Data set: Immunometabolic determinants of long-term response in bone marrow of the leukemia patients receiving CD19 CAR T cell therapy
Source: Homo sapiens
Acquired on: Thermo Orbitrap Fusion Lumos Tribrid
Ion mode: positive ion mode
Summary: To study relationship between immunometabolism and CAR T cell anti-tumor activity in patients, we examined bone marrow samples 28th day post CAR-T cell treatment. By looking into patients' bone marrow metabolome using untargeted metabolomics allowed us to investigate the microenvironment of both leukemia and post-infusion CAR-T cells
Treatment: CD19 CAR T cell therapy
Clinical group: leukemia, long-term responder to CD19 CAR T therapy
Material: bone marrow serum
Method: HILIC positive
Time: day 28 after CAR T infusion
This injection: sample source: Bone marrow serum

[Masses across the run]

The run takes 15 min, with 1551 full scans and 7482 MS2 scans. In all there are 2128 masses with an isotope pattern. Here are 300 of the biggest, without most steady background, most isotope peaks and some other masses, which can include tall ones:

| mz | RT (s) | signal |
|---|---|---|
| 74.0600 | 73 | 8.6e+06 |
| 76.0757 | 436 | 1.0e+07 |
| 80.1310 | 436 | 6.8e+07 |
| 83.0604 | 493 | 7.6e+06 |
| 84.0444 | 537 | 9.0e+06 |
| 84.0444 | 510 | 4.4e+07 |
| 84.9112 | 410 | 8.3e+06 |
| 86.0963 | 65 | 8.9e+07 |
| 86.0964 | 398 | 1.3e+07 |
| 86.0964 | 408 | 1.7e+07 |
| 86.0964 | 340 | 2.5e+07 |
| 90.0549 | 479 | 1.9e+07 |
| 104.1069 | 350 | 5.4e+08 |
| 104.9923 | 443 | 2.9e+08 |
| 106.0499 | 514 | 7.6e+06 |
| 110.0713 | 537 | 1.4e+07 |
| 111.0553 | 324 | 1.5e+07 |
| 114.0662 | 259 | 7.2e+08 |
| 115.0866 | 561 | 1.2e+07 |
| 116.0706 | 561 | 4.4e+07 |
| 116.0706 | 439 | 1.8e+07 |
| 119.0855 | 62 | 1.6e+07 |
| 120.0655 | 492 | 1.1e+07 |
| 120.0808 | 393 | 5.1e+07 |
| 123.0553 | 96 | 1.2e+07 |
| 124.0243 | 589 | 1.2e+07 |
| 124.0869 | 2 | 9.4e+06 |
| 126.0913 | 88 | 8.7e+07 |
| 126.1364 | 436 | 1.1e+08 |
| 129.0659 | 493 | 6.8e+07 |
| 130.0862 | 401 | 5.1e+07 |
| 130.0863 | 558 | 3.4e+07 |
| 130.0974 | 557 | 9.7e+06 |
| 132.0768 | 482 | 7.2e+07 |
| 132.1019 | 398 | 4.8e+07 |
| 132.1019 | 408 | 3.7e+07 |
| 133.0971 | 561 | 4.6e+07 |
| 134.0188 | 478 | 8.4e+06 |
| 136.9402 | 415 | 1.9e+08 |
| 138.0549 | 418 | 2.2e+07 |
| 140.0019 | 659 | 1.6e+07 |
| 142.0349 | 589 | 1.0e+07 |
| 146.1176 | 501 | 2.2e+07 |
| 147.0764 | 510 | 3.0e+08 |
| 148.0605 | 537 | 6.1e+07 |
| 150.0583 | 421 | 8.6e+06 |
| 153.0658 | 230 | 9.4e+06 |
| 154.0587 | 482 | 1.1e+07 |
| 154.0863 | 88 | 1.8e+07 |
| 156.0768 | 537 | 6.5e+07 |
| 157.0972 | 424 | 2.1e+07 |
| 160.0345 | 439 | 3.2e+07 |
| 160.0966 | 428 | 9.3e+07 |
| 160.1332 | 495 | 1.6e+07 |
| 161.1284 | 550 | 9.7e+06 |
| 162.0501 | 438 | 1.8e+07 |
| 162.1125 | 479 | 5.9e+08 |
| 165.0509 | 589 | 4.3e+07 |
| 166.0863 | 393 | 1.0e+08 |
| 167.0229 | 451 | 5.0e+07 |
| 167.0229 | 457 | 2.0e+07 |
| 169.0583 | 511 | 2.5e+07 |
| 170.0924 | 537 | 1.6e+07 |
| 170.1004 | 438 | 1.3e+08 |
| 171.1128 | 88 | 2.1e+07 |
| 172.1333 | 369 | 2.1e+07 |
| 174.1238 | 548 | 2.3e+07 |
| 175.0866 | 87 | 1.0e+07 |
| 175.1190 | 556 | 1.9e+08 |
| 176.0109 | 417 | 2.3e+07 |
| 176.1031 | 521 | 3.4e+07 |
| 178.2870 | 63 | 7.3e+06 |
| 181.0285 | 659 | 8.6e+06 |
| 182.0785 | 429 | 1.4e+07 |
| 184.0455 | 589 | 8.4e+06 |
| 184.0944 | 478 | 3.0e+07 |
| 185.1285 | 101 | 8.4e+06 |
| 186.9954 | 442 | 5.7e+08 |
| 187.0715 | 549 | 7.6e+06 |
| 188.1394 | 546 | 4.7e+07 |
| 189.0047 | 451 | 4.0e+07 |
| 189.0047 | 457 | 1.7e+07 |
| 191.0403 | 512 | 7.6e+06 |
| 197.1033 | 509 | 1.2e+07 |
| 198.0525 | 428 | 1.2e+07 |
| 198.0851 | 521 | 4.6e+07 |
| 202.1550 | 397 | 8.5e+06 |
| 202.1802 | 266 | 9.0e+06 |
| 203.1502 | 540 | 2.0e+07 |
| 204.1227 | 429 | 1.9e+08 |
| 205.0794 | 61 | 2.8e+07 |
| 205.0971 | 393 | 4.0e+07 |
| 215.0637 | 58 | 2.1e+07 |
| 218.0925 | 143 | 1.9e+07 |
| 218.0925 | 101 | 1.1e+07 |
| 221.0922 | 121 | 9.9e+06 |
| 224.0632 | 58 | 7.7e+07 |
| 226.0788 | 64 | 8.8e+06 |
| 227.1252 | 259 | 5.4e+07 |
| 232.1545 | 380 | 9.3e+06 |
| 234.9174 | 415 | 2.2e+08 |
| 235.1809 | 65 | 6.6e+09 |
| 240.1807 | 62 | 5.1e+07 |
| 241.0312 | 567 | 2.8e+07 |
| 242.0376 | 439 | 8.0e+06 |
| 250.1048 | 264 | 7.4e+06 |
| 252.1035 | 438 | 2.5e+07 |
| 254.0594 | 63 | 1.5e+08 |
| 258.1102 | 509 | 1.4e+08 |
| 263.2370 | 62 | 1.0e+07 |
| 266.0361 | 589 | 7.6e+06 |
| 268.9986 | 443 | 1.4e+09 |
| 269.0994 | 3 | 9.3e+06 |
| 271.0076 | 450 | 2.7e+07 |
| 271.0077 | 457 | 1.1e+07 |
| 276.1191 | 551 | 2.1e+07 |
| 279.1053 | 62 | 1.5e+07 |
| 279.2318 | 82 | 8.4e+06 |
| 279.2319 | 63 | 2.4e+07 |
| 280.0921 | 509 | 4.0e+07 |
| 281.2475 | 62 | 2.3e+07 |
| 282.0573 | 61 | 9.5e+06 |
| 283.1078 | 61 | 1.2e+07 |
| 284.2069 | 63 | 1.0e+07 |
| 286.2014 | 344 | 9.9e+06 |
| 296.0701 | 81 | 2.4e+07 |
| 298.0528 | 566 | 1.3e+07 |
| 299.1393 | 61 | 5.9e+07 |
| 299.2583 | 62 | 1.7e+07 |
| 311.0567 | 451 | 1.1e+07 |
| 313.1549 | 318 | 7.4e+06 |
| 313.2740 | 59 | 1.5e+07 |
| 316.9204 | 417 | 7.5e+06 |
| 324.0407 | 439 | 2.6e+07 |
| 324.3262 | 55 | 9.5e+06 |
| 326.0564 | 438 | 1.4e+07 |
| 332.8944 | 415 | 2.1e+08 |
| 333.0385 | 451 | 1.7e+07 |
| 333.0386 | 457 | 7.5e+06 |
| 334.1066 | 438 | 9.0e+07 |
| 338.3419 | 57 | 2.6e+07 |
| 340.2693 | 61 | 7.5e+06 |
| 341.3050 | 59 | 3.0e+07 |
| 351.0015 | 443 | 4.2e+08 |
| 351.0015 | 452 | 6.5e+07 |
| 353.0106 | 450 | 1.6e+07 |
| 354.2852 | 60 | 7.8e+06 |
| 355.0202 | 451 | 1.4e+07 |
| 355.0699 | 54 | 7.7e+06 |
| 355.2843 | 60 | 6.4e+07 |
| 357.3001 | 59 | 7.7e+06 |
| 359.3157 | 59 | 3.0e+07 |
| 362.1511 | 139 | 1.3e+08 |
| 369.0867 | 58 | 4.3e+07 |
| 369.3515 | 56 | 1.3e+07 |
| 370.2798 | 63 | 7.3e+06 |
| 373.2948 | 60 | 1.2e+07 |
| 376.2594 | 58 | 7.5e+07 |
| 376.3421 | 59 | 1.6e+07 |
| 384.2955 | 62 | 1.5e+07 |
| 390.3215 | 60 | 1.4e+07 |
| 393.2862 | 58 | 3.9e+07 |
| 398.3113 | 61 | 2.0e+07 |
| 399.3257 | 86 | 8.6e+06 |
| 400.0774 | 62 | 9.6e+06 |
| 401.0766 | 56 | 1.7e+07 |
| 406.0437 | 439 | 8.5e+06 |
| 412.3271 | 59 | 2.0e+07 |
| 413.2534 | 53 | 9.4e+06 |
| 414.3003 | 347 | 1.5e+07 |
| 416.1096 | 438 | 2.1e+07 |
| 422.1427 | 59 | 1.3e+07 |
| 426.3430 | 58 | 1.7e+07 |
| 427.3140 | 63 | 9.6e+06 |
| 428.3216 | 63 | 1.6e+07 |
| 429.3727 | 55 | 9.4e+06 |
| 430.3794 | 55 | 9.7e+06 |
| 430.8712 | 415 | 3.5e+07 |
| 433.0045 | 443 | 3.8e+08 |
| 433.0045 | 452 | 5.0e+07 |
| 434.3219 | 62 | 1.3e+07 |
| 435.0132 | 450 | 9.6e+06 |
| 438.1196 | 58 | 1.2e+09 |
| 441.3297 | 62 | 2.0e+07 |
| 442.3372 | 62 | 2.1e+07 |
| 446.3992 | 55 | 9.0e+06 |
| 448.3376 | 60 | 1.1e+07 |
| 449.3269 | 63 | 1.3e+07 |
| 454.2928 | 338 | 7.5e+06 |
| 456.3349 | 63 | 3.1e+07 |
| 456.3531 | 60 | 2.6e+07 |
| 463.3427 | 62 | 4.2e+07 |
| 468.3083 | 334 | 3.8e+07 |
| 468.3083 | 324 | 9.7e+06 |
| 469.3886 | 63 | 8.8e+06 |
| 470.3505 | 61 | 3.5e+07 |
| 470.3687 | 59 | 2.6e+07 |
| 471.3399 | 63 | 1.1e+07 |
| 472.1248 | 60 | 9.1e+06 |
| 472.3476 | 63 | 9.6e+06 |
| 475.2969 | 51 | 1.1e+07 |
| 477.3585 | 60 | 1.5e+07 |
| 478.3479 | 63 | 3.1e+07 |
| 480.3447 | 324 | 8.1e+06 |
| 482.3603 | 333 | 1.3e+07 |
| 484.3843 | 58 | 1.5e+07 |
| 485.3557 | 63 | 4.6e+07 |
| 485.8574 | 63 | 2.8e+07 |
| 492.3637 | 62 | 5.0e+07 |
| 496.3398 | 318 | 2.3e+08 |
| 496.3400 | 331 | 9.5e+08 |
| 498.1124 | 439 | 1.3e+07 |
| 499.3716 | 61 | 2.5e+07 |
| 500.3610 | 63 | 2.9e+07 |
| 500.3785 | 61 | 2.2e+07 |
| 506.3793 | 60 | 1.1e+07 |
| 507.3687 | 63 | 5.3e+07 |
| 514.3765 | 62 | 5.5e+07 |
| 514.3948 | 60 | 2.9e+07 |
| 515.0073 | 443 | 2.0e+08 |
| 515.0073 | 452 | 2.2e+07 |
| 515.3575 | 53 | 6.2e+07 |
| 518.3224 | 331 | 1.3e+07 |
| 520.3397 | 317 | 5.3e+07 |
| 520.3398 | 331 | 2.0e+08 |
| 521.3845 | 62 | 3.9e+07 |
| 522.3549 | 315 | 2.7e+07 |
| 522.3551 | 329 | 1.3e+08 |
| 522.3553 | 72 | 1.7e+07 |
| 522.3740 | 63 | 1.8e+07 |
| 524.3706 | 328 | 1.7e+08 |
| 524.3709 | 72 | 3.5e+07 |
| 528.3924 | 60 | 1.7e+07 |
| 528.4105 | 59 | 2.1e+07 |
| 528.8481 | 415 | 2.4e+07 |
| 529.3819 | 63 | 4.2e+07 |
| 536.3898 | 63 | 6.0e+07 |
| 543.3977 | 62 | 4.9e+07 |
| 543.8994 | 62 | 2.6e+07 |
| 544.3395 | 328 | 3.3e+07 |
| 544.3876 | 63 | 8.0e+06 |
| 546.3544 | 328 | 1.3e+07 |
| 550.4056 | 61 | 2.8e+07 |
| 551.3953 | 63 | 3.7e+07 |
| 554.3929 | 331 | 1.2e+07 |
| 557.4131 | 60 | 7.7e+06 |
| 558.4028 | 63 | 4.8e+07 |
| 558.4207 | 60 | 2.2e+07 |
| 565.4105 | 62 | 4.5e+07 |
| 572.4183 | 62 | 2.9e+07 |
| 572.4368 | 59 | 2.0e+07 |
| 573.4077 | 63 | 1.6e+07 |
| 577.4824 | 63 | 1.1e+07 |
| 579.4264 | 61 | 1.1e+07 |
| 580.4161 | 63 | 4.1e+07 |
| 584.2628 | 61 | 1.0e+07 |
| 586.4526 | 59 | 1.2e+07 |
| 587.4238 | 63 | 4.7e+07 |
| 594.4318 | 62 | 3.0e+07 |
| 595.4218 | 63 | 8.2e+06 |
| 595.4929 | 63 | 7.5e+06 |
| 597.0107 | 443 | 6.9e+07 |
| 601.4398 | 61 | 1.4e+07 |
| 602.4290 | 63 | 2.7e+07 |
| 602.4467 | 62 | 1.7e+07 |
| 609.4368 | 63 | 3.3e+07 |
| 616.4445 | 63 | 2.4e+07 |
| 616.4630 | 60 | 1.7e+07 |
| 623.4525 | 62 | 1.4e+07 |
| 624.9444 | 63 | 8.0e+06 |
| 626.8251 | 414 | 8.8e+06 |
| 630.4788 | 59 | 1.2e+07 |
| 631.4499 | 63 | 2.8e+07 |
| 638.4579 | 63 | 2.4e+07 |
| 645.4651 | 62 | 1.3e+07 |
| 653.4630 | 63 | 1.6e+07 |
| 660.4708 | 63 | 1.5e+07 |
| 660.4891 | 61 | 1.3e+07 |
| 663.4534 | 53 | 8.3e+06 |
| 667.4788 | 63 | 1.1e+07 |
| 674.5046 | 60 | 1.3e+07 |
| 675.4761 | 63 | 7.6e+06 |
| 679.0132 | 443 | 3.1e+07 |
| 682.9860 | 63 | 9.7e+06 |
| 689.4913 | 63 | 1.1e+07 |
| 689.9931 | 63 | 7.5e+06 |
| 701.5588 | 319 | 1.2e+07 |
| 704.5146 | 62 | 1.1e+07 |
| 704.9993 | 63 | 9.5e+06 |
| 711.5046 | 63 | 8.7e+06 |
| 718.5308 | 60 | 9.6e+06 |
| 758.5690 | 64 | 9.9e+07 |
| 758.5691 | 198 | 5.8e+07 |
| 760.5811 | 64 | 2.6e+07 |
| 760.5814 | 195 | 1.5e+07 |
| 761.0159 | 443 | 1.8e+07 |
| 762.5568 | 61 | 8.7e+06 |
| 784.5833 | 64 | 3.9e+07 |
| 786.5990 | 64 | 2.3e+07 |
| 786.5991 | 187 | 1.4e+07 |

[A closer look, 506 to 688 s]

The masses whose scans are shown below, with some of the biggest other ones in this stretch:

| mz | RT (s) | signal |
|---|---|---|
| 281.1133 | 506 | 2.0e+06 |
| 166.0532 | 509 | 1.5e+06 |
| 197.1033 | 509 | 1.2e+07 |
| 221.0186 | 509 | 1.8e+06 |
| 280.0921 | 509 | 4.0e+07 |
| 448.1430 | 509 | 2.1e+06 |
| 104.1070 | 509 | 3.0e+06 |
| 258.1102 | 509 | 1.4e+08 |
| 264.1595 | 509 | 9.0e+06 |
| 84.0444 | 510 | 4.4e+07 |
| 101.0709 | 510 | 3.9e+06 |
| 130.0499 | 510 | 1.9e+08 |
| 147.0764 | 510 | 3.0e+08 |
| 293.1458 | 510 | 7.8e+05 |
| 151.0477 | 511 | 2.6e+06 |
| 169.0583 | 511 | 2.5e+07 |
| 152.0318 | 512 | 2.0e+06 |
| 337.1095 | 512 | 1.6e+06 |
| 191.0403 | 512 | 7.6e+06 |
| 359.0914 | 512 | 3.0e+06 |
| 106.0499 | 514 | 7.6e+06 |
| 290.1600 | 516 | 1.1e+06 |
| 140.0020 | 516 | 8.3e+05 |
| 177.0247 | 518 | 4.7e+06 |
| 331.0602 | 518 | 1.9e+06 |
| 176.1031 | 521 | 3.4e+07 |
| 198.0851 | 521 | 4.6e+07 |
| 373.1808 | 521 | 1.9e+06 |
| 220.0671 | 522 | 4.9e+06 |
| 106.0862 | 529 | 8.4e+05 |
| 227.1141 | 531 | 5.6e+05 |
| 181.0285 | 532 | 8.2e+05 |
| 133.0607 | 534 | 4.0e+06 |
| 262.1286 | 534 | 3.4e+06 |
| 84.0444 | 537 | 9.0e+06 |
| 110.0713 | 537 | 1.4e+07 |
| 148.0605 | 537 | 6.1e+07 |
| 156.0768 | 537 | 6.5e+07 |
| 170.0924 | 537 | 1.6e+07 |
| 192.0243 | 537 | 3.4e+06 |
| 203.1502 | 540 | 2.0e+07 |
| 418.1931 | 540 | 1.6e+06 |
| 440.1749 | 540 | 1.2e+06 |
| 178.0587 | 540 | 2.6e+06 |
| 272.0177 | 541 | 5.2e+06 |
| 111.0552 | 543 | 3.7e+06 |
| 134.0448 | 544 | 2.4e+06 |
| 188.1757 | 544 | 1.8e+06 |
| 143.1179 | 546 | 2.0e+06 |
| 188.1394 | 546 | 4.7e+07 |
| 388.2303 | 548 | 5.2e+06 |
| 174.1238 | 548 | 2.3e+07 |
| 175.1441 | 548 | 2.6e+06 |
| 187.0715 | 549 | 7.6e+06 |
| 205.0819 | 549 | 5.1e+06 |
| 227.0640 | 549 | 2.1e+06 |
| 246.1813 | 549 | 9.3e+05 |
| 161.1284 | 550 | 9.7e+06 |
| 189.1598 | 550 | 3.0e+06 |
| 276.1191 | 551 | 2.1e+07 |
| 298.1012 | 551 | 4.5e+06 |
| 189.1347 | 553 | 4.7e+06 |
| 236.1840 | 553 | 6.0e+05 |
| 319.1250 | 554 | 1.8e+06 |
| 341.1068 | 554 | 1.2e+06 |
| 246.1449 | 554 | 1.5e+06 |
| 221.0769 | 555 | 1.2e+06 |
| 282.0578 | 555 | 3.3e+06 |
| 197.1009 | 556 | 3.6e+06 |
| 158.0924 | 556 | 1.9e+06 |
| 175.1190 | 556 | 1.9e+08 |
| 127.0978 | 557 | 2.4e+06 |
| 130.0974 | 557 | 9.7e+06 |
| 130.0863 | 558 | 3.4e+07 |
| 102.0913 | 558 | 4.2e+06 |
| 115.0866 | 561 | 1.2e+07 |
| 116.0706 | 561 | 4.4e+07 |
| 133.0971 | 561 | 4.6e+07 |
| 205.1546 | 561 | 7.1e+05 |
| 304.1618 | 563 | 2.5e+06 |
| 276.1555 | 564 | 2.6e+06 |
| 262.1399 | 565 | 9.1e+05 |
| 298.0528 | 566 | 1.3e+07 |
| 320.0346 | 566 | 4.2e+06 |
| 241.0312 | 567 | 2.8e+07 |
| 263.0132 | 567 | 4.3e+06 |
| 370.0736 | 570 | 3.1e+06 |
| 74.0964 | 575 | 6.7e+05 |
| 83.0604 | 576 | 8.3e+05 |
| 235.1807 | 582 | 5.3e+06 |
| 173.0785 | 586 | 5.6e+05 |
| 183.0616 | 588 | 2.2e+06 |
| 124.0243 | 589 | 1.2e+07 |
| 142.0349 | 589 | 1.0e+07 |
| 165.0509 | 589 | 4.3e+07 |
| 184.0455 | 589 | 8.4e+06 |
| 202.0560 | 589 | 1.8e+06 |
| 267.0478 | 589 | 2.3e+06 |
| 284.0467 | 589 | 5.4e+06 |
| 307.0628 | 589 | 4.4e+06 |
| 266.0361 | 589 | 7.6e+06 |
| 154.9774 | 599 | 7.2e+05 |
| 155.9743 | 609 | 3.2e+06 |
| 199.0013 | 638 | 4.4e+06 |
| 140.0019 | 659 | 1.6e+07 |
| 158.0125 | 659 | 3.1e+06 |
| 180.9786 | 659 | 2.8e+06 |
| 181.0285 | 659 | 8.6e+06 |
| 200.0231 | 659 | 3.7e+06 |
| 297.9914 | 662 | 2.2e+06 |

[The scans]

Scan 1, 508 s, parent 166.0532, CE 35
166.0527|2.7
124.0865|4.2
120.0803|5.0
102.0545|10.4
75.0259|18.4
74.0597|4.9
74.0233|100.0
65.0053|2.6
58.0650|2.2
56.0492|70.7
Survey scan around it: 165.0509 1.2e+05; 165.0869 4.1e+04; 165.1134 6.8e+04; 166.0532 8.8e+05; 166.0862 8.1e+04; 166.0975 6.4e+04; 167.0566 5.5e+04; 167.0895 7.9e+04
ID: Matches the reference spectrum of Methionine sulfoxide. Formula C5H11NO3S, ion [M+H]+, structure C[S+]([O-])CCC(N)C(=O)O.
Fragment ions:
166.0527 precursor
102.0545 C4H8NO2+
74.0597 C3H8NO+
74.0233 C2H4NO2+
65.0053 CH5OS+
58.0650 C3H8N+
56.0492 C3H6N+

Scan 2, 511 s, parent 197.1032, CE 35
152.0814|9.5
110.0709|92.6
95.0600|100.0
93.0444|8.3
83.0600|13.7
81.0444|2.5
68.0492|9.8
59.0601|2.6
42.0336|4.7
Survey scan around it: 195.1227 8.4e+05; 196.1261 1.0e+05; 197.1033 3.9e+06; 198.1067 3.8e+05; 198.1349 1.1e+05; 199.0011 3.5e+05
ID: Likely formula C8H12N4O2 ([M+H]+, ion C8H13N4O2+). Estimated probability 0.90. Likely class: Carboxylic acids and derivatives.
Ranked candidates for C8H12N4O2 [M+H]+:
2-acetamido-3-(1H-imidazol-5-yl)propanamide, CC(=O)NC(Cc1cnc[nH]1)C(N)=O: 0.43
N-acetyl-2-amino-3-(1H-imidazol-5-yl)propanamide, CC(=O)NC(=O)C(N)Cc1cnc[nH]1: 0.32
other: 0.25
Fragment ions:
152.0814 C7H10N3O+
110.0709 C5H8N3+
95.0600 C5H7N2+
93.0444 C5H5N2+
83.0600 C4H7N2+
68.0492 C4H6N+
42.0336 C2H4N+

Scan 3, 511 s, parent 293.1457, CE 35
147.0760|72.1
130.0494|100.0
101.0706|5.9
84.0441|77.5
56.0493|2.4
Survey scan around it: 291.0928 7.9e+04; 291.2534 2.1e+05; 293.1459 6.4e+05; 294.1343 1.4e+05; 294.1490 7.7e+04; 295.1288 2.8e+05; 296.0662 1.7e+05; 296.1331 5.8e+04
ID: The ion is C10H21N4O6+. Estimated probability 1.00.
Fragment ions:
147.0760 C5H11N2O3+
130.0494 C5H8NO3+
101.0706 C4H9N2O+
84.0441 C4H6NO+

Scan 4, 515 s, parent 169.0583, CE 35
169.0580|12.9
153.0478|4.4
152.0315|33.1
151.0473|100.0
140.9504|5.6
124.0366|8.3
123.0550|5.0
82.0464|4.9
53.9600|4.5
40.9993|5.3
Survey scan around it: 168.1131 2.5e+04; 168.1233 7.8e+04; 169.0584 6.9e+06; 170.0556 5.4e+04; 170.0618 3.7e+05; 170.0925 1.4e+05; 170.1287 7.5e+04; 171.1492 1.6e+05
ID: Likely Glutamine, NC(=O)CCC(N)C(=O)O (C5H10N2O3, [M+Na]+). Estimated probability 0.80. Likely class: Carboxylic acids and derivatives.
Ranked candidates for C5H10N2O3 [M+Na]+:
Glutamine, NC(=O)CCC(N)C(=O)O: 0.80
other: 0.20
Fragment ions:
169.0580 precursor
152.0315 C5H7NNaO3+
151.0473 C5H8N2NaO2+
124.0366 C4H7NNaO2+
40.9993 H2NaO+

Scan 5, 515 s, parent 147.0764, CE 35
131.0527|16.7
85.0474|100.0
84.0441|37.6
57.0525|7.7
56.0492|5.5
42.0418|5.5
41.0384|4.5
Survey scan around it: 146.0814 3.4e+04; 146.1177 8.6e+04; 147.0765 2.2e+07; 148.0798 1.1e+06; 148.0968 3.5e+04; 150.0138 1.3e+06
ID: Appears at about the same time as scan 4, and together they fit one molecule, C5H10N2O3, as [M+Na]+ there and [M+H]+ here. That would make the ion C5H11N2O3+.

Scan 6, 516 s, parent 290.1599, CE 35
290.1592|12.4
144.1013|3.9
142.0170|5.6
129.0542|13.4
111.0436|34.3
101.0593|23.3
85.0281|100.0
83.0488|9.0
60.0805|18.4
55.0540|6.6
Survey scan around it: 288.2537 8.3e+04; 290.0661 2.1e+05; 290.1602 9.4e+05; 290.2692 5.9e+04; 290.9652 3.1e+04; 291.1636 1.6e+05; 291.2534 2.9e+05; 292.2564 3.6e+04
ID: Likely formula C13H23NO6 ([M+H]+, ion C13H24NO6+). Estimated probability 0.99. Likely class: Fatty Acyls.
Fragment ions:
290.1592 precursor
129.0542 C6H9O3+
111.0436 C6H7O2+
101.0593 C5H9O2+
85.0281 C4H5O2+
83.0488 C5H7O+
60.0805 C3H10N+
55.0540 C4H7+

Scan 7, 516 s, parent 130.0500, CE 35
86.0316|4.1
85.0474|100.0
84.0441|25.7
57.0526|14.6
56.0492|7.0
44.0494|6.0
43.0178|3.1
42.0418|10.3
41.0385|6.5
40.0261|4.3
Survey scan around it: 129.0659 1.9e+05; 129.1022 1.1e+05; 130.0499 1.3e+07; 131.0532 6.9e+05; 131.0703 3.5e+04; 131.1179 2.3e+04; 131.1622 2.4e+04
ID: The ion is C5H8NO3+. Much of the strong signal is not assigned to this ion.

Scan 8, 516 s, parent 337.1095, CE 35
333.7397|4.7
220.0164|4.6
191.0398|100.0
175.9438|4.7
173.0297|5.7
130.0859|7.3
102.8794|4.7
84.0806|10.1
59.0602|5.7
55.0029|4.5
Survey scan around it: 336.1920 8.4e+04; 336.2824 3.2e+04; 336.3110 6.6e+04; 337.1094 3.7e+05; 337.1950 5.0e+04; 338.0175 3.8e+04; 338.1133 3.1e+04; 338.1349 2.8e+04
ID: Low-mass fragments fit 130.0859 C6H12NO2+, 84.0806 C5H10N+, 59.0602 C2H7N2+. Formula: undetermined. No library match.

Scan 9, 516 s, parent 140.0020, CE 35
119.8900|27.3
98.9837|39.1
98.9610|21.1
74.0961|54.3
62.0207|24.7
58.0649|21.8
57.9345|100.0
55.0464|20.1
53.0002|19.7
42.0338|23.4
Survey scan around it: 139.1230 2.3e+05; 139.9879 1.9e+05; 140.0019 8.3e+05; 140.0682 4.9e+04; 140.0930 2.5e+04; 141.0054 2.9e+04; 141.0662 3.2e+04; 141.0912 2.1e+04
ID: Likely inorganic or metal-containing ion. This scan alone may not settle the call. Estimated probability 0.78.

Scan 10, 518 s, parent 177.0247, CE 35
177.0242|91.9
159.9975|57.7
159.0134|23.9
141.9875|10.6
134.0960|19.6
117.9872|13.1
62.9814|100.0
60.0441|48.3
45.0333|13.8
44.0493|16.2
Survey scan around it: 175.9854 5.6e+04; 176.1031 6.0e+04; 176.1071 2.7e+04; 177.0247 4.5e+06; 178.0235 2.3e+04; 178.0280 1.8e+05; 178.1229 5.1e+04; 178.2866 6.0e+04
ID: Mass differences fit NH3 to 159.9975, H2O to 159.0134, H2O + NH3 to 141.9875. Formula: undetermined. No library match.

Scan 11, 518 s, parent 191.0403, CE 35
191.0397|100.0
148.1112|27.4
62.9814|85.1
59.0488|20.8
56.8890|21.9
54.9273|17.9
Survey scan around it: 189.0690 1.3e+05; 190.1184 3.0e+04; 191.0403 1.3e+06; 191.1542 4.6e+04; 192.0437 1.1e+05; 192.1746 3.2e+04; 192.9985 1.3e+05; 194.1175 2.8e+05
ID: Comes out with scan 4, and the two masses fit one molecule, C5H10N2O3, as [M+Na]+ there and [M+2Na-H]+ here. From this scan alone: Likely inorganic or metal-containing ion. Estimated probability 0.65.

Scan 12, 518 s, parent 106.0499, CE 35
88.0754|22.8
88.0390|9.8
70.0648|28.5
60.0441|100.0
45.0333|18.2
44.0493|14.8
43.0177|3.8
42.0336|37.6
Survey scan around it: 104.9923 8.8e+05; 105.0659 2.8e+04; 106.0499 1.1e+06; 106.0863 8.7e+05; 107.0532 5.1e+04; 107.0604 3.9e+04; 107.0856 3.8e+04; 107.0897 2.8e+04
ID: Likely SERINE, NC(CO)C(=O)O (C3H7NO3, [M+H]+). Estimated probability 0.88. Likely class: Carboxylic acids and derivatives.
Ranked candidates for C3H7NO3 [M+H]+:
SERINE, NC(CO)C(=O)O: 0.88
other: 0.12
Fragment ions:
88.0390 C3H6NO2+
60.0441 C2H6NO+
45.0333 C2H5O+
44.0493 C2H6N+
42.0336 C2H4N+

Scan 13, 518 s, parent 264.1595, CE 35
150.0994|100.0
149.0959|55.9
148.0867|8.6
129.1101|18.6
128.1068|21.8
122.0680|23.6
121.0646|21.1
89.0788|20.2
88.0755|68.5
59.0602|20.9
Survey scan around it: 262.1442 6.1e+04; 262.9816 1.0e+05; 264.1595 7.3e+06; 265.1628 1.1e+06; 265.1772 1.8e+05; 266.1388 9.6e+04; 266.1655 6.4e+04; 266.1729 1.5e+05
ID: Likely formula C15H21NO3 ([M+H]+, ion C15H22NO3+). Much of the strong signal is not assigned to this ion.

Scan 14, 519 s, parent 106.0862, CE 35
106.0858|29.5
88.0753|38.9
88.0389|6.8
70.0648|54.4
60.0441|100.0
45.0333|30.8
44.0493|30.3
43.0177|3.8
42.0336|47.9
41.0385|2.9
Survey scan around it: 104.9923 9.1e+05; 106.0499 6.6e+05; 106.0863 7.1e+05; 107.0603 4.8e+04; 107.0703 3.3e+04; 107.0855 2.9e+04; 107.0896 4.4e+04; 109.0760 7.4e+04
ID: Tentatively Diethanolamine, OCCNCCO (C4H11NO2, [M+H]+). Estimated probability 0.56. Likely class: Organonitrogen compounds.
Ranked candidates for C4H11NO2 [M+H]+:
Diethanolamine, OCCNCCO: 0.56
other: 0.44
Fragment ions:
106.0858 precursor
88.0753 C4H10NO+
70.0648 C4H8N+
60.0441 C2H6NO+
45.0333 C2H5O+
44.0493 C2H6N+
42.0336 C2H4N+

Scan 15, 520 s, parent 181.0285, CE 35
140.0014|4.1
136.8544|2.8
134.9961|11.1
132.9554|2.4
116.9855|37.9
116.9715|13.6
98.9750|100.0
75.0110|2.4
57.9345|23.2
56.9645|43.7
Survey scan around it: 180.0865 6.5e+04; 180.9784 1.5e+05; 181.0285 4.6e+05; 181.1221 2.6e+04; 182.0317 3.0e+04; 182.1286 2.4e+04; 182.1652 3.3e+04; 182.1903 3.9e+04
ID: Likely inorganic or metal-containing ion. Estimated probability 0.80.

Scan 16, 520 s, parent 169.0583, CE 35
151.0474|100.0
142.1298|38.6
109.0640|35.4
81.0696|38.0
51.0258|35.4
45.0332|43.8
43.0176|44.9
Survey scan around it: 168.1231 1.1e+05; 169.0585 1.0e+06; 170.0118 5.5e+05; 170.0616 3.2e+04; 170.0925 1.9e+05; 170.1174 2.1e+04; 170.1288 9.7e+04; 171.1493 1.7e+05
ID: Likely Glutamine, NC(=O)CCC(N)C(=O)O (C5H10N2O3, [M+Na]+). Estimated probability 0.82. Likely class: Carboxylic acids and derivatives. This scan alone may not settle the call.
Ranked candidates for C5H10N2O3 [M+Na]+:
Glutamine, NC(=O)CCC(N)C(=O)O: 0.82
other: 0.18
Fragment ions:
151.0474 C5H8N2NaO2+
45.0332 C2H5O+
43.0176 C2H3O+

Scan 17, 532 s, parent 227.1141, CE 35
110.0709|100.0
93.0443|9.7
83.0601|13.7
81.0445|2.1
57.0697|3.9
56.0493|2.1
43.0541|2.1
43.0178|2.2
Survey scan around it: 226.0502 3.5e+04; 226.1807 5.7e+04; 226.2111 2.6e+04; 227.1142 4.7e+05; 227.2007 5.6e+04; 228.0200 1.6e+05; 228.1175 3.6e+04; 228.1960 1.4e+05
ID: Likely formula C9H14N4O3 ([M+H]+, ion C9H15N4O3+). Estimated probability 0.96.
Ranked candidates for C9H14N4O3 [M+H]+:
CC(NC(=O)C(N)Cc1cnc[nH]1)C(=O)O: 0.12
Alanylhistidine, CC(N)C(=O)NC(Cc1cnc[nH]1)C(=O)O: 0.03
other: 0.85
Fragment ions:
110.0709 C5H8N3+
93.0443 C5H5N2+
83.0601 C4H7N2+

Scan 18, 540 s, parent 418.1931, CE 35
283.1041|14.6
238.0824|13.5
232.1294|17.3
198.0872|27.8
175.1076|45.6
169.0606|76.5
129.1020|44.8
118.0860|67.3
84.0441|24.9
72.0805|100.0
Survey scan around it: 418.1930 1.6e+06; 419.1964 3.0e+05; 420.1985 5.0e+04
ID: Likely formula C16H27N5O8 ([M+H]+, ion C16H28N5O8+). Estimated probability 1.00. Likely class: Polypeptides.
Ranked candidates for C16H27N5O8 [M+H]+:
CC(C)C(NC(=O)CNC(=O)CNC(=O)CNC(=O)C(N)CCC(=O)O)C(=O)O (in silico): 0.21
other: 0.79
Fragment ions:
283.1041 C13H17NO6+•
198.0872 C8H12N3O3+
175.1076 C7H15N2O3+
169.0606 C7H9N2O3+
129.1020 C6H13N2O+
118.0860 C5H12NO2+
84.0441 C4H6NO+
72.0805 C4H10N+

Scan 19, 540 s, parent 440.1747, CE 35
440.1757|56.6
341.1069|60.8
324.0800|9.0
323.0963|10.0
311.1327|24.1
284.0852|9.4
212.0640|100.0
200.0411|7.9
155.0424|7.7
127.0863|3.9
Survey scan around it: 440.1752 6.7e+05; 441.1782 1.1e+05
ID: Elutes with scan 18, and together they fit one molecule, C16H27N5O8, as [M+H]+ there and [M+Na]+ here. The ion is then C16H27N5NaO8+.
Ranked candidates for C16H27N5O8 [M+Na]+:
CC(C)C(NC(=O)CNC(=O)C(CC(N)=O)NC(=O)CCC(N)C(=O)O)C(=O)O (in silico): 0.11
other: 0.89
Fragment ions:
440.1757 precursor
324.0800 C11H15N3NaO7+
323.0963 C13H18NNaO7+•
284.0852 C9H15N3NaO6+
212.0640 C6H11N3NaO4+
200.0411 C5H6N5O4+
155.0424 C4H8N2NaO3+

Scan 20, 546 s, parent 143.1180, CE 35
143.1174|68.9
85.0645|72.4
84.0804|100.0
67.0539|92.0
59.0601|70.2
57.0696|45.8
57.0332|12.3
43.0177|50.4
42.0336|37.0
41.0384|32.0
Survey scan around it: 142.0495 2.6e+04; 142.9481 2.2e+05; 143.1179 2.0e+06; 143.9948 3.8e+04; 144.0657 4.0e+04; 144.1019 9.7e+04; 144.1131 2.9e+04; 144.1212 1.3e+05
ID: The ion is C7H15N2O+. May be an in-source fragment. Estimated probability 0.99.
Fragment ions:
143.1174 precursor
85.0645 C5H9O+
84.0804 C5H10N+
67.0539 C5H7+
59.0601 C2H7N2+
57.0696 C4H9+
57.0332 C3H5O+
43.0177 C2H3O+
42.0336 C2H4N+
41.0384 C3H5+

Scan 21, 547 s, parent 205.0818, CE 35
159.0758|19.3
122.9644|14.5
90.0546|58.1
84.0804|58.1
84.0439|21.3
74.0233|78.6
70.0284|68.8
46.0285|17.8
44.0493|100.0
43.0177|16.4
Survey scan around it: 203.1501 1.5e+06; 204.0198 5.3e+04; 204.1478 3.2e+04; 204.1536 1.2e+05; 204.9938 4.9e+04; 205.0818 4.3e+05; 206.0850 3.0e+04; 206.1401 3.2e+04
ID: Tentatively beta-aspartyl-alanine, CC(NC(=O)CC(N)C(=O)O)C(=O)O (C7H12N2O5, [M+H]+). Estimated probability 0.54. Likely class: Peptidomimetics.
Ranked candidates for C7H12N2O5 [M+H]+:
beta-aspartyl-alanine, CC(NC(=O)CC(N)C(=O)O)C(=O)O: 0.54
aspartylalanine, CC(NC(=O)C(N)CC(=O)O)C(=O)O: 0.08
Ala-asp, CC(N)C(=O)NC(CC(=O)O)C(=O)O: 0.04
other: 0.34
Fragment ions:
159.0758 C6H11N2O3+
90.0546 C3H8NO2+
84.0804 C5H10N+
84.0439 C4H6NO+
74.0233 C2H4NO2+
70.0284 C3H4NO+
46.0285 CH4NO+
44.0493 C2H6N+
43.0177 C2H3O+

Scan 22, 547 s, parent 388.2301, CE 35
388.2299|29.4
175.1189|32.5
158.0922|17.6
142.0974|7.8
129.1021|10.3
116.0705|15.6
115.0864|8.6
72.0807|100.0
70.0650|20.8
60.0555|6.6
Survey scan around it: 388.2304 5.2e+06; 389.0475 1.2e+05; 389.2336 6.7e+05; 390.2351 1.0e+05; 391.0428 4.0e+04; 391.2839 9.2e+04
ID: Likely formula C15H29N7O5 ([M+H]+, ion C15H30N7O5+). Estimated probability 0.99. Likely class: Polypeptides.
Fragment ions:
388.2299 precursor
175.1189 C6H15N4O2+
158.0922 C6H12N3O2+
142.0974 C6H12N3O+
129.1021 C6H13N2O+
116.0705 C5H10NO2+
115.0864 C5H11N2O+
72.0807 C4H10N+
70.0650 C4H8N+

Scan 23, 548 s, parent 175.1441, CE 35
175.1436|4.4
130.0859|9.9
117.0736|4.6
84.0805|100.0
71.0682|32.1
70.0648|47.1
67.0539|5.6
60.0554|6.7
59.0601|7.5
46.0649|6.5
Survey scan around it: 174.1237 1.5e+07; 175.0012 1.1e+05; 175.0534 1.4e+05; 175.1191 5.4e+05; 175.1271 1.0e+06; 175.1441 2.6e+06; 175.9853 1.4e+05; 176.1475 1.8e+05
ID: The ion is C8H19N2O2+. Estimated probability 1.00. Likely class: Carboxylic acids and derivatives.
Fragment ions:
175.1436 precursor
130.0859 C6H12NO2+
84.0805 C5H10N+
70.0648 C4H8N+
67.0539 C5H7+
59.0601 C2H7N2+
46.0649 C2H8N+

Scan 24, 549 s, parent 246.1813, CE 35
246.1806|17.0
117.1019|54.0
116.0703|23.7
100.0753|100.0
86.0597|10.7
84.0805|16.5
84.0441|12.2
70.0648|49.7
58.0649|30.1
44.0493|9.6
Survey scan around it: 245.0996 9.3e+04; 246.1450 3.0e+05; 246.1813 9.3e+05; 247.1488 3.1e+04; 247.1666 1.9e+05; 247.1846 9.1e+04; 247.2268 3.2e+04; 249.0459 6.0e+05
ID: The ion is C11H24N3O3+. Estimated probability 0.94.
Fragment ions:
246.1806 precursor
117.1019 C5H13N2O+
116.0703 C5H10NO2+
100.0753 C5H10NO+
86.0597 C4H8NO+
84.0805 C5H10N+
84.0441 C4H6NO+
70.0648 C4H8N+
58.0649 C3H8N+
44.0493 C2H6N+

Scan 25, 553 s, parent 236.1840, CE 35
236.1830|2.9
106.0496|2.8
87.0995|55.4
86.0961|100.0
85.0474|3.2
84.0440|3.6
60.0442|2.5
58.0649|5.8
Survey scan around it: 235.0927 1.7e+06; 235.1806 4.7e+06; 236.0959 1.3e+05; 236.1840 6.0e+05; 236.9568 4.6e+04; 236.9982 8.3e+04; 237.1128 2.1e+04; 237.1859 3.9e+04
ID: Likely formula C14H22N2O ([M+H]+, ion C14H23N2O+). What was isolated is the M+1 isotope of that ion. Estimated probability 0.92.

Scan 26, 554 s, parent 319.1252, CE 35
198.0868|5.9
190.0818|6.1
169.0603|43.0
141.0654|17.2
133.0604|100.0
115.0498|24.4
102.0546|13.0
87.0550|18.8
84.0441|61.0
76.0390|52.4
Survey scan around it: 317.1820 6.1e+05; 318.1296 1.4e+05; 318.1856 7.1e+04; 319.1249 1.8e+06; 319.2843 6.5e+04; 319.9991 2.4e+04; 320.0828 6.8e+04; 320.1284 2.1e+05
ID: Likely formula C11H18N4O7 ([M+H]+, ion C11H19N4O7+). Estimated probability 1.00. Likely class: Polypeptides.
Ranked candidates for C11H18N4O7 [M+H]+:
NC(CCC(=O)O)C(=O)NCC(=O)NCC(=O)NCC(=O)O (in silico): 0.21
other: 0.79
Fragment ions:
198.0868 C8H12N3O3+
190.0818 C6H12N3O4+
169.0603 C7H9N2O3+
141.0654 C6H9N2O2+
133.0604 C4H9N2O3+
115.0498 C4H7N2O2+
102.0546 C4H8NO2+
87.0550 C3H7N2O+
84.0441 C4H6NO+
76.0390 C2H6NO2+

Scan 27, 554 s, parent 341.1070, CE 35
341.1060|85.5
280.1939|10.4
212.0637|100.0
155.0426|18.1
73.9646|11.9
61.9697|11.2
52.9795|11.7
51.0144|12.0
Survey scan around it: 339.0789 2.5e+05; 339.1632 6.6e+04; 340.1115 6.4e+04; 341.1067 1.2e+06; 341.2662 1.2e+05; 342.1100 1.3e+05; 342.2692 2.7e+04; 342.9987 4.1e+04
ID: Comes out with scan 26, and the two masses fit one molecule, C11H18N4O7, as [M+H]+ there and [M+Na]+ here. That would make the ion C11H18N4NaO7+.
Fragment ions:
341.1060 precursor
212.0637 C6H11N3NaO4+
155.0426 C4H8N2NaO3+

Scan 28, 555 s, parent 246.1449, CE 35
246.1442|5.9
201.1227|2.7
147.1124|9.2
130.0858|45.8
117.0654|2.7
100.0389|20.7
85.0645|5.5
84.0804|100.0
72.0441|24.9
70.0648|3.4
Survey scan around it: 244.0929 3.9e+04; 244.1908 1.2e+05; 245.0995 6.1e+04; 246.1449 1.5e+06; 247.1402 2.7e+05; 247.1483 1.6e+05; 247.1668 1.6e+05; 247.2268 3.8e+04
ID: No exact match. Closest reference: NIL, CC(N)=NCCCCC(N)C(=O)O ([M+H]+ 188.1394), shifted by +58.0055 (+C2H2O2). Ion C10H20N3O4+, neutral C10H19N3O4. The link is tentative.
Fragment ions:
246.1442 precursor
201.1227 C9H17N2O3+
130.0858 C6H12NO2+
117.0654 C4H9N2O2+
100.0389 C4H6NO2+
85.0645 C5H9O+
84.0804 C5H10N+

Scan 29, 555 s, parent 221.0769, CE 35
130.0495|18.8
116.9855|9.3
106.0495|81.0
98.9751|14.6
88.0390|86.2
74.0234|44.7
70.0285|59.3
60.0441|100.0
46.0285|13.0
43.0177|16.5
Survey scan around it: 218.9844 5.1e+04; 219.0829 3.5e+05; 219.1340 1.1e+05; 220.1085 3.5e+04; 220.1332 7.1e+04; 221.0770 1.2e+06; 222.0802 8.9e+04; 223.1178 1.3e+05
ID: Likely formula C7H12N2O6 ([M+H]+, ion C7H13N2O6+). Estimated probability 0.97.
Ranked candidates for C7H12N2O6 [M+H]+:
beta-Aspartylserine, NC(CC(=O)NC(CO)C(=O)O)C(=O)O: 0.43
other: 0.57
Fragment ions:
130.0495 C5H8NO3+
106.0495 C3H8NO3+
88.0390 C3H6NO2+
74.0234 C2H4NO2+
70.0285 C3H4NO+
60.0441 C2H6NO+
46.0285 CH4NO+
43.0177 C2H3O+

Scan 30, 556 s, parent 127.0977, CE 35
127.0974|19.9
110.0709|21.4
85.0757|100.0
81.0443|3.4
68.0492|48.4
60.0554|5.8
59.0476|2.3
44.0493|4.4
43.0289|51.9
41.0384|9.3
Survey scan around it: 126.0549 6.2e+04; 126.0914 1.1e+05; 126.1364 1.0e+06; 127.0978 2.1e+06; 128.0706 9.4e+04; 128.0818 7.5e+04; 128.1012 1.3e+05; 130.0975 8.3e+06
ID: Likely formula C5H10N4 ([M+H]+, ion C5H11N4+). Estimated probability 0.98. Likely class: Organonitrogen compounds.
Ranked candidates for C5H10N4 [M+H]+:
2-(3-cyanopropyl)guanidine, N#CCCCN=C(N)N: 0.50
CC1CC=NN1C(=N)N (in silico): 0.03
other: 0.47
Fragment ions:
127.0974 precursor
110.0709 C5H8N3+
85.0757 C4H9N2+
68.0492 C4H6N+
44.0493 C2H6N+
41.0384 C3H5+

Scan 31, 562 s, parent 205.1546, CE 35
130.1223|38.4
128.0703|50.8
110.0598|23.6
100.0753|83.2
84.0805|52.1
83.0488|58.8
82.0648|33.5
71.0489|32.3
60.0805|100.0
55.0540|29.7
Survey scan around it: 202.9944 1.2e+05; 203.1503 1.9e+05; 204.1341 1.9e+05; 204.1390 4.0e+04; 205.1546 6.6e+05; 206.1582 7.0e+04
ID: The ion is C9H21N2O3+. Estimated probability 1.00. Likely class: Carboxylic acids and derivatives.
Fragment ions:
130.1223 C7H16NO+
128.0703 C6H10NO2+
110.0598 C6H8NO+
100.0753 C5H10NO+
84.0805 C5H10N+
83.0488 C5H7O+
82.0648 C5H8N+
71.0489 C4H7O+
60.0805 C3H10N+
55.0540 C4H7+

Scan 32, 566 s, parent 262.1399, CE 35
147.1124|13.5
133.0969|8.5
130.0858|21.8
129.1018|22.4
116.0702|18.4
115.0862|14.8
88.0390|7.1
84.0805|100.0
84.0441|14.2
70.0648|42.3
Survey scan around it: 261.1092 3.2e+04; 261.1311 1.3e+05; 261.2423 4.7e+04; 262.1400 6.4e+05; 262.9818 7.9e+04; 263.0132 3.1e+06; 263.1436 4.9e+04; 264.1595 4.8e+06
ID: Likely formula C10H19N3O5 ([M+H]+, ion C10H20N3O5+). Estimated probability 0.98. Likely class: Carboxylic acids and derivatives.
Ranked candidates for C10H19N3O5 [M+H]+:
N5-((S)-4-Amino-1-carboxybutyl)-glutamine, NCCCC(NC(=O)CCC(N)C(=O)O)C(=O)O: 0.18
other: 0.82
Fragment ions:
147.1124 C6H15N2O2+
133.0969 C5H13N2O2+
130.0858 C6H12NO2+
129.1018 C6H13N2O+
116.0702 C5H10NO2+
115.0862 C5H11N2O+
88.0390 C3H6NO2+
84.0805 C5H10N+
84.0441 C4H6NO+
70.0648 C4H8N+

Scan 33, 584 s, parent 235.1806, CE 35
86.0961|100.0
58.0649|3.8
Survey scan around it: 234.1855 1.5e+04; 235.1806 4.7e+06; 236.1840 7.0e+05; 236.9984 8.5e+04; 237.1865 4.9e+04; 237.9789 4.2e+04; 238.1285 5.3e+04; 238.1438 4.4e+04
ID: Likely formula C14H22N2O ([M+H]+, ion C14H23N2O+). Estimated probability 0.99.
Fragment ions:
86.0961 C5H12N+

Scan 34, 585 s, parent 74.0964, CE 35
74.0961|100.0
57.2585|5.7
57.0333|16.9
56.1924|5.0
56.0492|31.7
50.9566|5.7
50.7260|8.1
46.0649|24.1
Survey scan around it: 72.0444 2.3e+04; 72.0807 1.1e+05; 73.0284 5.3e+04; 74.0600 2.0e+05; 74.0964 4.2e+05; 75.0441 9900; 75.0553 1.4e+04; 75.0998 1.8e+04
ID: The ion is C4H12N+. This scan alone may not settle the call.

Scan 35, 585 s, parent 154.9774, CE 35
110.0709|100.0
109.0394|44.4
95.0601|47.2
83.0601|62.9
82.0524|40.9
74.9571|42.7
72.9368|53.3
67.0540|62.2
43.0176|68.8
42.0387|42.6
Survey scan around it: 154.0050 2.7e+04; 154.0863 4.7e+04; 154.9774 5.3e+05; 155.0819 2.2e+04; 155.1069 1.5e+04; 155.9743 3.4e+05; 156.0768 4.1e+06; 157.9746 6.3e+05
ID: Likely inorganic or metal-containing ion. This scan alone may not settle the call. Estimated probability 0.78.

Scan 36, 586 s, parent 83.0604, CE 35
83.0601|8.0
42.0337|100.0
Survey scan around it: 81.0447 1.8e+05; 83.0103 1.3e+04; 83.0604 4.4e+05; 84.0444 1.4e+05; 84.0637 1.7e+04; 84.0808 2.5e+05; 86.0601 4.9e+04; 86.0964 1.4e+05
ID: The ion is C4H7N2+. Estimated probability 0.99.
Fragment ions:
83.0601 precursor
42.0337 C2H4N+

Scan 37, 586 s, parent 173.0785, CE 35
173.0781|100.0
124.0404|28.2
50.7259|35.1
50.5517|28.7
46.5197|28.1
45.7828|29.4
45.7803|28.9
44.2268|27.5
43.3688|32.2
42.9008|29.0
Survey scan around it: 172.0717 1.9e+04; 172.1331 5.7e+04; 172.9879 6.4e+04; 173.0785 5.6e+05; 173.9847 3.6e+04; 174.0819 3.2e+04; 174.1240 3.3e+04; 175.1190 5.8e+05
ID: The ion is C6H14NaO4+. This ion alone may not settle the call. Much of the strong signal is not assigned to this ion.

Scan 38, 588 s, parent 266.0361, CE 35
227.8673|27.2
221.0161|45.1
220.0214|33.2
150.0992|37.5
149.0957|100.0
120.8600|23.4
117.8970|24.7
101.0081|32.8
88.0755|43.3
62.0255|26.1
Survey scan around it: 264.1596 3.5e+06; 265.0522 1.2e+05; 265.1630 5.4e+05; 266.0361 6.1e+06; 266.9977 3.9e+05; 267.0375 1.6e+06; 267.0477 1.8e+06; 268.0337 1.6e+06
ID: Formula: undetermined. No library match.

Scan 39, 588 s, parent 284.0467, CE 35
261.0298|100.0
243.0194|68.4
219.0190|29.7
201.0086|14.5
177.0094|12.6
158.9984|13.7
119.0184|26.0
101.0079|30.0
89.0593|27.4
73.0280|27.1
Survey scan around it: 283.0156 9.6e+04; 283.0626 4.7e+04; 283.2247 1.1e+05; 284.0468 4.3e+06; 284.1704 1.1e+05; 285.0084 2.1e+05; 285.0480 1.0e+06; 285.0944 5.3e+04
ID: Low-mass fragments fit 73.0280 C3H5O2+. Formula: undetermined. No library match.

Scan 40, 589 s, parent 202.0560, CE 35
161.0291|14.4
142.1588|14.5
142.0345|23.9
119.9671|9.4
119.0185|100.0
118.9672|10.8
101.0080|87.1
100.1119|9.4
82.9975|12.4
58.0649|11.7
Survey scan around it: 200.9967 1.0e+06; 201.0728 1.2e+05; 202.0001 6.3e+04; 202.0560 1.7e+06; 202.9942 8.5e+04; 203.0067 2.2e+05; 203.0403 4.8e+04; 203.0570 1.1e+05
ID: Mass differences fit C2H4O2 to 142.0345. Formula: undetermined. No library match.

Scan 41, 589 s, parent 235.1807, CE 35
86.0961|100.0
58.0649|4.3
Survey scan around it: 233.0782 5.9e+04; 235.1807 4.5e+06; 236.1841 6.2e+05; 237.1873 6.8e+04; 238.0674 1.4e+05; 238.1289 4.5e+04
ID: Likely formula C14H22N2O ([M+H]+, ion C14H23N2O+). Estimated probability 0.99.
Fragment ions:
86.0961 C5H12N+
58.0649 C3H8N+

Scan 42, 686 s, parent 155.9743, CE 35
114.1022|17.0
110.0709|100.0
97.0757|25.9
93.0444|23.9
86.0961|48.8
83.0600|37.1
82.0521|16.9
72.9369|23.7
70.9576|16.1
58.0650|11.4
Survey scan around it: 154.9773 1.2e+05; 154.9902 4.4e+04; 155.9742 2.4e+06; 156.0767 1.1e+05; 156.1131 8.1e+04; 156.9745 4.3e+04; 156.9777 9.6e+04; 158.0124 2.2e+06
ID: Formula: undetermined. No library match.

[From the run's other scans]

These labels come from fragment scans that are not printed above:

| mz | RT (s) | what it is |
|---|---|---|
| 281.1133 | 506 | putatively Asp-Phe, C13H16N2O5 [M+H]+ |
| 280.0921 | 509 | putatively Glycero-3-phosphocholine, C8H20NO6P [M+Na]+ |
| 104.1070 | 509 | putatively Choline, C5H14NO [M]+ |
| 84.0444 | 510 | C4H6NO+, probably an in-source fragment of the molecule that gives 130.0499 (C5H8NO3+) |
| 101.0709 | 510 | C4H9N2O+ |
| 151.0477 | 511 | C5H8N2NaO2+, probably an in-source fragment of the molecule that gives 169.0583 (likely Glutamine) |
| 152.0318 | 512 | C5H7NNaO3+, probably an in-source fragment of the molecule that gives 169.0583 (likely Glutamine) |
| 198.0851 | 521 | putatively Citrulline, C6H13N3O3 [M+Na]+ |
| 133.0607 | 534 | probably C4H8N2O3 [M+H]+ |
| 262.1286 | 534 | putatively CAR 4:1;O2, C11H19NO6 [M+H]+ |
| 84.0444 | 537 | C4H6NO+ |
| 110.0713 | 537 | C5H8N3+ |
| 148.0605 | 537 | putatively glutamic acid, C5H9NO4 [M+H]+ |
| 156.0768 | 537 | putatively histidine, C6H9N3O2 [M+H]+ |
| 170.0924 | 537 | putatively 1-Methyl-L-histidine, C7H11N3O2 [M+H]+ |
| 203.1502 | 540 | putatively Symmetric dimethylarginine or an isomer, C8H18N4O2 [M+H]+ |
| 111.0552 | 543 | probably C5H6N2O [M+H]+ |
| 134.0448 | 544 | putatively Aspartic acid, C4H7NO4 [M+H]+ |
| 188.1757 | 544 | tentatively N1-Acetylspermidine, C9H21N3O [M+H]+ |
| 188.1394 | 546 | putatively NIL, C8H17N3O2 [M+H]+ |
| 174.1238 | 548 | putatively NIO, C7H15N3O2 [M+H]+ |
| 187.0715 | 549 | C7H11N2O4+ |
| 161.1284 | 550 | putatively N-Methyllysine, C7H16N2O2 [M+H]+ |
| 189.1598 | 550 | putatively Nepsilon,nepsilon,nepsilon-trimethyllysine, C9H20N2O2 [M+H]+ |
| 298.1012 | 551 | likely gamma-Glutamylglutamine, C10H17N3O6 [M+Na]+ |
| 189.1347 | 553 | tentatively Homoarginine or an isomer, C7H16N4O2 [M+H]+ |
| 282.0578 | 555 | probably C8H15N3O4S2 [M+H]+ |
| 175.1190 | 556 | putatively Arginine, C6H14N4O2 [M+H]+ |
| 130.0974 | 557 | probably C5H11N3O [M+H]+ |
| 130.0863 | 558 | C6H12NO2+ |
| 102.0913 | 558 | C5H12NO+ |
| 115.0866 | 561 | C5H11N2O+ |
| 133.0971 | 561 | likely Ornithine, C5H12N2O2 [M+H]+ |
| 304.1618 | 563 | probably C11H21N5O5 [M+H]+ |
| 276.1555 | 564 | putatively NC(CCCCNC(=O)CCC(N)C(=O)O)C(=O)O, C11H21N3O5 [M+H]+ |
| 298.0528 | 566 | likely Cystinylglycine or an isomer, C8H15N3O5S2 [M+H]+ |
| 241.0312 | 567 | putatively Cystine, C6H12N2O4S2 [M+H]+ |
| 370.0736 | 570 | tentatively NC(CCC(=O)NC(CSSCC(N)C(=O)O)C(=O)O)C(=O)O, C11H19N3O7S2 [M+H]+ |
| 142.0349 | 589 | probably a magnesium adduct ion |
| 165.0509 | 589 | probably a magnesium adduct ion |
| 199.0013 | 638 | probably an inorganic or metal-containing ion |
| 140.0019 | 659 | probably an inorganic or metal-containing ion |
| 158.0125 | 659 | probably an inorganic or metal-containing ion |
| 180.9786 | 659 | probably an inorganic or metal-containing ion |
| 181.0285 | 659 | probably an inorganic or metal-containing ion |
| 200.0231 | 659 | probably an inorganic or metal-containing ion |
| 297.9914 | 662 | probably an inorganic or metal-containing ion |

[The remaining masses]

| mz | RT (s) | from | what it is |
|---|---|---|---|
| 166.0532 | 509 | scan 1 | putatively Methionine sulfoxide, C5H11NO3S [M+H]+ |
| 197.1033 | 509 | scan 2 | probably C8H12N4O2 [M+H]+ |
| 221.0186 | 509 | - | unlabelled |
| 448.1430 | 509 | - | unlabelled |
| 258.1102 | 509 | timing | probably [M+H]+ of the molecule that gives 280.0921 (putatively Glycero-3-phosphocholine) |
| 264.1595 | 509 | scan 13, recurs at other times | probably C15H21NO3 [M+H]+ (the spectrum may be mixed) (perhaps background, or a peak's tail) |
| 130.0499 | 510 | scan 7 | probably C5H8NO3+ (the spectrum may be mixed) |
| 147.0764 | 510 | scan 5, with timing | probably [M+H]+ of the molecule that gives 169.0583 (likely Glutamine) |
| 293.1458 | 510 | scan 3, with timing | probably [2M+H]+ of the molecule that gives 169.0583 (likely Glutamine) |
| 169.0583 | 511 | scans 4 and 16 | likely Glutamine, C5H10N2O3 [M+Na]+ |
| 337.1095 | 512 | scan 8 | unlabelled |
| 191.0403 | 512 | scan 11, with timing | probably [M+2Na-H]+ of the molecule that gives 169.0583 (likely Glutamine) |
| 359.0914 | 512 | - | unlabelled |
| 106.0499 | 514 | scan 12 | likely SERINE, C3H7NO3 [M+H]+ |
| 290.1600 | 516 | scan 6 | probably C13H23NO6 [M+H]+ |
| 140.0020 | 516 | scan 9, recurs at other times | probably an inorganic or metal-containing ion (perhaps background, or a peak's tail) |
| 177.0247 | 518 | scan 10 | unlabelled |
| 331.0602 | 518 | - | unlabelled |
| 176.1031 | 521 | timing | probably [M+H]+ of the molecule that gives 198.0851 (putatively Citrulline) |
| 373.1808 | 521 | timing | probably [2M+Na]+ of the molecule that gives 198.0851 (putatively Citrulline) |
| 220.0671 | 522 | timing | probably [M+2Na-H]+ of the molecule that gives 198.0851 (putatively Citrulline) |
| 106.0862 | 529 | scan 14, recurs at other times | tentatively Diethanolamine, C4H11NO2 [M+H]+, usually a lab contaminant (perhaps background, or a peak's tail) |
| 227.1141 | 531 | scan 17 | probably C9H14N4O3 [M+H]+ |
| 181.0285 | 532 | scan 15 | probably an inorganic or metal-containing ion |
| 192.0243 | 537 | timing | probably [M+2Na-H]+ of the molecule that gives 148.0605 (putatively glutamic acid) |
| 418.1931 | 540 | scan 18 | probably C16H27N5O8 [M+H]+ |
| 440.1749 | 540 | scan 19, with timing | probably [M+Na]+ of the molecule that gives 418.1931 (C16H27N5O8) |
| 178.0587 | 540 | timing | probably [M+Na]+ of the molecule that gives 156.0768 (putatively histidine) |
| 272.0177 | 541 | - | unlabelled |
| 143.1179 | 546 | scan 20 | C7H15N2O+ |
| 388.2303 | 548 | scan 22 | probably C15H29N7O5 [M+H]+ |
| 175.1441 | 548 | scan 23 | C8H19N2O2+ |
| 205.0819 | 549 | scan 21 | tentatively beta-aspartyl-alanine, C7H12N2O5 [M+H]+ |
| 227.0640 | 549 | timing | probably [M+Na]+ of the molecule that gives 205.0819 (tentatively beta-aspartyl-alanine) |
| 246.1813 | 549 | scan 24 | C11H24N3O3+ |
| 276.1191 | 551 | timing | probably [M+H]+ of the molecule that gives 298.1012 (likely gamma-Glutamylglutamine) |
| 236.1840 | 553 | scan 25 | perhaps an isotope peak of C14H23N2O+ |
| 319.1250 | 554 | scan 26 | probably C11H18N4O7 [M+H]+ |
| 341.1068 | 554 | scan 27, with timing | probably [M+Na]+ of the molecule that gives 319.1250 (C11H18N4O7) |
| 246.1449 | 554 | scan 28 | probably C10H19N3O4 [M+H]+ |
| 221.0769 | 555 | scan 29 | probably C7H12N2O6 [M+H]+ |
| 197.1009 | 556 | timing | probably [M+Na]+ of the molecule that gives 175.1190 (putatively Arginine) |
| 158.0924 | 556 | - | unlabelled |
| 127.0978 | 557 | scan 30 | probably C5H10N4 [M+H]+ |
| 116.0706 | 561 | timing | probably [M+H-NH3]+ of the molecule that gives 133.0971 (likely Ornithine) |
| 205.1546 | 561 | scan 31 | C9H21N2O3+ |
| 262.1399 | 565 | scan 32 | probably C10H19N3O5 [M+H]+ |
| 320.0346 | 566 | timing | probably [M+Na]+ of the molecule that gives 298.0528 (likely Cystinylglycine or an isomer) |
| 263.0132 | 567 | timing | probably [M+Na]+ of the molecule that gives 241.0312 (putatively Cystine) |
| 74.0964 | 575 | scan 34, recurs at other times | probably C4H12N+ (perhaps background, or a peak's tail) |
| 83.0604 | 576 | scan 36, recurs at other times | C4H7N2+ (perhaps background, or a peak's tail) |
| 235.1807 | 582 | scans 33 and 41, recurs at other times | probably C14H22N2O [M+H]+ (perhaps background, or a peak's tail) |
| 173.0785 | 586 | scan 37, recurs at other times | probably C6H14NaO4+ (the spectrum may be mixed) (perhaps background, or a peak's tail) |
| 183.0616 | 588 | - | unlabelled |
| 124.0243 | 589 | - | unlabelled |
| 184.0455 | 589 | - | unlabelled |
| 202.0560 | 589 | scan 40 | unlabelled |
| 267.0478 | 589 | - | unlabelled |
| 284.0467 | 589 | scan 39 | unlabelled |
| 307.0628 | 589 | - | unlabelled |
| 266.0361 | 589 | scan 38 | unlabelled |
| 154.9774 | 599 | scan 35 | probably an inorganic or metal-containing ion |
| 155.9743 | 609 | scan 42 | unlabelled |

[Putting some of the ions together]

- At 509 s, 2 masses probably come from one molecule, putatively Glycero-3-phosphocholine (C8H20NO6P): 280.0921 [M+Na]+ and 258.1102 [M+H]+.
- At 511 s, 6 masses probably come from one molecule, likely Glutamine (C5H10N2O3): 169.0583 [M+Na]+, 147.0764 [M+H]+, 191.0403 [M+2Na-H]+, 293.1458 [2M+H]+, 151.0477 fragment and 152.0318 fragment.
- At 521 s, 4 masses probably come from one molecule, putatively Citrulline (C6H13N3O3): 198.0851 [M+Na]+, 176.1031 [M+H]+, 220.0671 [M+2Na-H]+ and 373.1808 [2M+Na]+.
- At 537 s, 2 masses probably come from one molecule, putatively histidine (C6H9N3O2): 156.0768 [M+H]+ and 178.0587 [M+Na]+.
- At 537 s, 2 masses probably come from one molecule, putatively glutamic acid (C5H9NO4): 148.0605 [M+H]+ and 192.0243 [M+2Na-H]+.
- At 540 s, 2 masses probably come from one molecule, C16H27N5O8: 418.1931 [M+H]+ and 440.1749 [M+Na]+.
- At 549 s, 2 masses probably come from one molecule, tentatively beta-aspartyl-alanine (C7H12N2O5): 205.0819 [M+H]+ and 227.0640 [M+Na]+.
- At 551 s, 2 masses probably come from one molecule, likely gamma-Glutamylglutamine (C10H17N3O6): 298.1012 [M+Na]+ and 276.1191 [M+H]+.
- At 554 s, 2 masses probably come from one molecule, C11H18N4O7: 319.1250 [M+H]+ and 341.1068 [M+Na]+.
- At 556 s, 2 masses probably come from one molecule, putatively Arginine (C6H14N4O2): 175.1190 [M+H]+ and 197.1009 [M+Na]+.
- At 561 s, 2 masses probably come from one molecule, likely Ornithine (C5H12N2O2): 133.0971 [M+H]+ and 116.0706 [M+H-NH3]+.
- At 566 s, 2 masses probably come from one molecule, likely Cystinylglycine or an isomer (C8H15N3O5S2): 298.0528 [M+H]+ and 320.0346 [M+Na]+.
- At 567 s, 2 masses probably come from one molecule, putatively Cystine (C6H12N2O4S2): 241.0312 [M+H]+ and 263.0132 [M+Na]+.